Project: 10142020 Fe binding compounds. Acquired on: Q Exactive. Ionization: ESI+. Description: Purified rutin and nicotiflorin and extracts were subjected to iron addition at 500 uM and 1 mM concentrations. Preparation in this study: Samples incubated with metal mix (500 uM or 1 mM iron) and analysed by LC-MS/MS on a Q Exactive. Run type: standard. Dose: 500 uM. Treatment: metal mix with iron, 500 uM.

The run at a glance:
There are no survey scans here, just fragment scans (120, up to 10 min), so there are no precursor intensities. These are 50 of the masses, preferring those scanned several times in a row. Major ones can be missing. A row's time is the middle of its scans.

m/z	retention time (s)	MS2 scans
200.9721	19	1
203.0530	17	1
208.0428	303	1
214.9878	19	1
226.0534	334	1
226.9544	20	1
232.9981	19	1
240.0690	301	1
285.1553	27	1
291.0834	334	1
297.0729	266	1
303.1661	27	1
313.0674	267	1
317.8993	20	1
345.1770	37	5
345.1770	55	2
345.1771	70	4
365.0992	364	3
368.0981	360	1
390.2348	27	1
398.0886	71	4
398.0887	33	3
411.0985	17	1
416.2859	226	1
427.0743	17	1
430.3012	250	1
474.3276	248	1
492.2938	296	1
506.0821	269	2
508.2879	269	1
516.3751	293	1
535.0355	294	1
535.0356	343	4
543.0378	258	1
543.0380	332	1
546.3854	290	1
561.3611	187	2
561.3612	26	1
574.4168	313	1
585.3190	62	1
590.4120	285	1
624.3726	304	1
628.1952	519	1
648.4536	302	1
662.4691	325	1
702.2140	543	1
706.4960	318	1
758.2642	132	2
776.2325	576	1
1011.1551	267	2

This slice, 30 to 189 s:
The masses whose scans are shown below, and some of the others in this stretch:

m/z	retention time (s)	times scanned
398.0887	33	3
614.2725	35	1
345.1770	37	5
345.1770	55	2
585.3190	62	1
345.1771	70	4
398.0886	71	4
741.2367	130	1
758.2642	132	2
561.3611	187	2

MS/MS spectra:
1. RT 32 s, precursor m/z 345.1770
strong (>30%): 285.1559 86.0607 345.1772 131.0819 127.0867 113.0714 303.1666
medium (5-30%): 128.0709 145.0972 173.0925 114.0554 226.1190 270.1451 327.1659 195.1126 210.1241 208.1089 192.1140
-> Level 3: C14H24N4O6 | [M+H]+ | Rhodotorulic acid or isomer | CC(=O)N(O)CCCC1NC(=O)C(CCCN(O)C(C)=O)NC1=O. (Carboxylic acids and derivatives).
Peak formulas, by exact mass: 345.1772 = C14H25N4O6+ precursor; 303.1666 = C12H23N4O5+ (loss of C2H2O); 285.1559 = C12H21N4O4+ (loss of C2H4O2); 270.1451 = C12H20N3O4+ (loss of C2H5NO2); 226.1190 = C10H16N3O3+; 210.1241 = C10H16N3O2+; 208.1089 = C10H14N3O2+; 195.1126 = C10H15N2O2+; 192.1140 = C10H14N3O+; 173.0925 = C7H13N2O3+; 145.0972 = C6H13N2O2+; 131.0819 = C5H11N2O2+; 128.0709 = C6H10NO2+; 127.0867 = C6H11N2O+; 114.0554 = C5H8NO2+; 113.0714 = C5H9N2O+; 86.0607 = C4H8NO+

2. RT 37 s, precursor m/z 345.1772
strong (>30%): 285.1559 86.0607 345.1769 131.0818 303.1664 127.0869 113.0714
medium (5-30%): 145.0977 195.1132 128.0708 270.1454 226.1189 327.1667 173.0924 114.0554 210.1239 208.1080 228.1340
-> Formula C14H24N4O6, ion [M+H]+. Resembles Rhodotorulic acid (CC(=O)N(O)CCCC1NC(=O)C(CCCN(O)C(C)=O)NC1=O) but not peak for peak; possibly an isomer. Belongs to Organic acids and derivatives / Carboxylic acids and derivatives.
Peak formulas, by exact mass: 345.1769 = C14H25N4O6+ precursor; 303.1664 = C12H23N4O5+ (loss of C2H2O); 285.1559 = C12H21N4O4+ (loss of C2H4O2); 270.1454 = C12H20N3O4+ (loss of C2H5NO2); 228.1340 = C10H18N3O3+; 226.1189 = C10H16N3O3+; 210.1239 = C10H16N3O2+; 208.1080 = C10H14N3O2+; 195.1132 = C10H15N2O2+; 173.0924 = C7H13N2O3+; 145.0977 = C6H13N2O2+; 131.0818 = C5H11N2O2+; 128.0708 = C6H10NO2+; 127.0869 = C6H11N2O+; 114.0554 = C5H8NO2+; 113.0714 = C5H9N2O+; 86.0607 = C4H8NO+

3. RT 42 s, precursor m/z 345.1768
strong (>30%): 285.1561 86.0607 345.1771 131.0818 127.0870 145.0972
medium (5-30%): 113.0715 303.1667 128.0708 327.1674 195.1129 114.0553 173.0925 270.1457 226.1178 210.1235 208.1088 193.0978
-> Formula C14H24N4O6, ion [M+H]+. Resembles Rhodotorulic acid (CC(=O)N(O)CCCC1NC(=O)C(CCCN(O)C(C)=O)NC1=O) but not peak for peak; possibly an isomer. (Organic acids and derivatives / Carboxylic acids and derivatives).
Peak formulas, by exact mass: 345.1771 = C14H25N4O6+ precursor; 303.1667 = C12H23N4O5+ (loss of C2H2O); 285.1561 = C12H21N4O4+ (loss of C2H4O2); 270.1457 = C12H20N3O4+ (loss of C2H5NO2); 210.1235 = C10H16N3O2+; 208.1088 = C10H14N3O2+; 195.1129 = C10H15N2O2+; 193.0978 = C10H13N2O2+; 173.0925 = C7H13N2O3+; 145.0972 = C6H13N2O2+; 131.0818 = C5H11N2O2+; 128.0708 = C6H10NO2+; 127.0870 = C6H11N2O+; 114.0553 = C5H8NO2+; 113.0715 = C5H9N2O+; 86.0607 = C4H8NO+

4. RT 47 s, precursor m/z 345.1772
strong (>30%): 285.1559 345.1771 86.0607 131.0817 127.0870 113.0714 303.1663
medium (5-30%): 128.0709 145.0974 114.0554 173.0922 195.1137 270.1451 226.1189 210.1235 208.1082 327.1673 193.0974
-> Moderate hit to Rhodotorulic acid, CC(=O)N(O)CCCC1NC(=O)C(CCCN(O)C(C)=O)NC1=O; C14H24N4O6 as [M+H]+. The formula is firmer than the structure. Belongs to Organic acids and derivatives > Carboxylic acids and derivatives.
Peak formulas, by exact mass: 345.1771 = C14H25N4O6+ precursor; 303.1663 = C12H23N4O5+ (loss of C2H2O); 285.1559 = C12H21N4O4+ (loss of C2H4O2); 270.1451 = C12H20N3O4+ (loss of C2H5NO2); 226.1189 = C10H16N3O3+; 210.1235 = C10H16N3O2+; 208.1082 = C10H14N3O2+; 195.1137 = C10H15N2O2+; 193.0974 = C10H13N2O2+; 173.0922 = C7H13N2O3+; 145.0974 = C6H13N2O2+; 131.0817 = C5H11N2O2+; 128.0709 = C6H10NO2+; 127.0870 = C6H11N2O+; 114.0554 = C5H8NO2+; 113.0714 = C5H9N2O+; 86.0607 = C4H8NO+

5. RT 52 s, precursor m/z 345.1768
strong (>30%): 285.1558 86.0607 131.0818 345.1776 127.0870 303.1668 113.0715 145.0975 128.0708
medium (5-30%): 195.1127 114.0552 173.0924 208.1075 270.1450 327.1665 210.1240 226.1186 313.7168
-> [M+H]+ of C14H24N4O6. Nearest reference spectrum Rhodotorulic acid, CC(=O)N(O)CCCC1NC(=O)C(CCCN(O)C(C)=O)NC1=O; the fit is partial, so an isomer is as likely. Class: Organic acids and derivatives / Carboxylic acids and derivatives.
Peak formulas, by exact mass: 345.1776 = C14H25N4O6+ precursor; 303.1668 = C12H23N4O5+ (loss of C2H2O); 285.1558 = C12H21N4O4+ (loss of C2H4O2); 270.1450 = C12H20N3O4+ (loss of C2H5NO2); 226.1186 = C10H16N3O3+; 210.1240 = C10H16N3O2+; 195.1127 = C10H15N2O2+; 173.0924 = C7H13N2O3+; 145.0975 = C6H13N2O2+; 131.0818 = C5H11N2O2+; 128.0708 = C6H10NO2+; 127.0870 = C6H11N2O+; 114.0552 = C5H8NO2+; 113.0715 = C5H9N2O+; 86.0607 = C4H8NO+

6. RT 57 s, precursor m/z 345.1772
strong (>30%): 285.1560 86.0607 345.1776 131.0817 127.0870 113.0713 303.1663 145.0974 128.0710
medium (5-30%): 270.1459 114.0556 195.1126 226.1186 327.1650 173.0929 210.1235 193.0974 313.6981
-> Tentative: Rhodotorulic acid (C14H24N4O6, [M+H]+), CC(=O)N(O)CCCC1NC(=O)C(CCCN(O)C(C)=O)NC1=O, or a close isomer. Belongs to Organic acids and derivatives / Carboxylic acids and derivatives.
Peak formulas, by exact mass: 345.1776 = C14H25N4O6+ precursor; 303.1663 = C12H23N4O5+ (loss of C2H2O); 285.1560 = C12H21N4O4+ (loss of C2H4O2); 270.1459 = C12H20N3O4+ (loss of C2H5NO2); 226.1186 = C10H16N3O3+; 210.1235 = C10H16N3O2+; 195.1126 = C10H15N2O2+; 193.0974 = C10H13N2O2+; 173.0929 = C7H13N2O3+; 145.0974 = C6H13N2O2+; 131.0817 = C5H11N2O2+; 128.0710 = C6H10NO2+; 127.0870 = C6H11N2O+; 114.0556 = C5H8NO2+; 113.0713 = C5H9N2O+; 86.0607 = C4H8NO+

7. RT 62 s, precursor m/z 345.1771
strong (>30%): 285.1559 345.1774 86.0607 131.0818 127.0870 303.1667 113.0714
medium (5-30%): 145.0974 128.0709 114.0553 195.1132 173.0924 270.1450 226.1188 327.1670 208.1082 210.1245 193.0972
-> Tentative: Rhodotorulic acid (C14H24N4O6, [M+H]+), CC(=O)N(O)CCCC1NC(=O)C(CCCN(O)C(C)=O)NC1=O, or a close isomer. Belongs to Organic acids and derivatives / Carboxylic acids and derivatives.
Peak formulas, by exact mass: 345.1774 = C14H25N4O6+ precursor; 303.1667 = C12H23N4O5+ (loss of C2H2O); 285.1559 = C12H21N4O4+ (loss of C2H4O2); 270.1450 = C12H20N3O4+ (loss of C2H5NO2); 226.1188 = C10H16N3O3+; 210.1245 = C10H16N3O2+; 208.1082 = C10H14N3O2+; 195.1132 = C10H15N2O2+; 193.0972 = C10H13N2O2+; 173.0924 = C7H13N2O3+; 145.0974 = C6H13N2O2+; 131.0818 = C5H11N2O2+; 128.0709 = C6H10NO2+; 127.0870 = C6H11N2O+; 114.0553 = C5H8NO2+; 113.0714 = C5H9N2O+; 86.0607 = C4H8NO+

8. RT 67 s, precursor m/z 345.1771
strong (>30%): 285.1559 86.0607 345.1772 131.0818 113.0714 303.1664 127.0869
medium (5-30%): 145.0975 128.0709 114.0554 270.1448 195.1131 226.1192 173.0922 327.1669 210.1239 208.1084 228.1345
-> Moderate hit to Rhodotorulic acid, C(CCN(O)C(C)=O)C1NC(=O)C(CCCN(O)C(C)=O)NC1=O; C14H24N4O6 as [M+H]+. The formula is firmer than the structure. Belongs to Carboxylic acids and derivatives.
Peak formulas, by exact mass: 345.1772 = C14H25N4O6+ precursor; 303.1664 = C12H23N4O5+ (loss of C2H2O); 285.1559 = C12H21N4O4+ (loss of C2H4O2); 270.1448 = C12H20N3O4+ (loss of C2H5NO2); 228.1345 = C10H18N3O3+; 226.1192 = C10H16N3O3+; 210.1239 = C10H16N3O2+; 208.1084 = C10H14N3O2+; 195.1131 = C10H15N2O2+; 173.0922 = C7H13N2O3+; 145.0975 = C6H13N2O2+; 131.0818 = C5H11N2O2+; 128.0709 = C6H10NO2+; 127.0869 = C6H11N2O+; 114.0554 = C5H8NO2+; 113.0714 = C5H9N2O+; 86.0607 = C4H8NO+

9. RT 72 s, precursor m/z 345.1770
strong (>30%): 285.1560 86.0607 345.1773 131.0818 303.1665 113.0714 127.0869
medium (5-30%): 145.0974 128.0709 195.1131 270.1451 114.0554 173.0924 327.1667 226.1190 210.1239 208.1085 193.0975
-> Rhodotorulic acid, C14H24N4O6, [M+H]+, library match (level 2). SMILES CC(=O)N(O)CCCC1NC(=O)C(CCCN(O)C(C)=O)NC1=O. Class: Organic acids and derivatives > Carboxylic acids and derivatives.
Peak formulas, by exact mass: 345.1773 = C14H25N4O6+ precursor; 303.1665 = C12H23N4O5+ (loss of C2H2O); 285.1560 = C12H21N4O4+ (loss of C2H4O2); 270.1451 = C12H20N3O4+ (loss of C2H5NO2); 226.1190 = C10H16N3O3+; 210.1239 = C10H16N3O2+; 208.1085 = C10H14N3O2+; 195.1131 = C10H15N2O2+; 193.0975 = C10H13N2O2+; 173.0924 = C7H13N2O3+; 145.0974 = C6H13N2O2+; 131.0818 = C5H11N2O2+; 128.0709 = C6H10NO2+; 127.0869 = C6H11N2O+; 114.0554 = C5H8NO2+; 113.0714 = C5H9N2O+; 86.0607 = C4H8NO+

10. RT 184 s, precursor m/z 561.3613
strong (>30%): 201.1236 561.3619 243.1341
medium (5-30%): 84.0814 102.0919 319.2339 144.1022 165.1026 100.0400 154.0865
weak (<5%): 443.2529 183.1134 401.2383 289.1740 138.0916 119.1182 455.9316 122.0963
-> Level 2: deferoxamine | C25H48N6O8 | [M+H]+ | CC(=O)N(O)CCCCCNC(=O)CCC(=O)N(O)CCCCCNC(=O)CCC(=O)N(O)CCCCCN. Class: Carboxylic acids and derivatives.
Peak formulas, by exact mass: 561.3619 = C25H49N6O8+ precursor; 443.2529 = C20H35N4O7+; 401.2383 = C13H33N6O8+; 319.2339 = C14H31N4O4+; 243.1341 = C11H19N2O4+; 201.1236 = C9H17N2O3+; 183.1134 = C9H15N2O2+; 165.1026 = C9H13N2O+; 154.0865 = C8H12NO2+; 144.1022 = C7H14NO2+; 138.0916 = C8H12NO+; 119.1182 = C5H15N2O+; 102.0919 = C5H12NO+; 100.0400 = C4H6NO2+; 84.0814 = C5H10N+

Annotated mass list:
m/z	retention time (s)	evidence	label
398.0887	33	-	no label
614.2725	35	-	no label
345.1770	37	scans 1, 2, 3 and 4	tentatively Rhodotorulic acid or an isomer, C14H24N4O6 [M+H]+
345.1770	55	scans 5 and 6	tentatively Rhodotorulic acid or an isomer, C14H24N4O6 [M+H]+
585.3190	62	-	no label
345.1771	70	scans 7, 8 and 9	putatively Rhodotorulic acid, C14H24N4O6 [M+H]+
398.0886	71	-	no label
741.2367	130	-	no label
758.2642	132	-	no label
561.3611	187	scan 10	putatively deferoxamine, C25H48N6O8 [M+H]+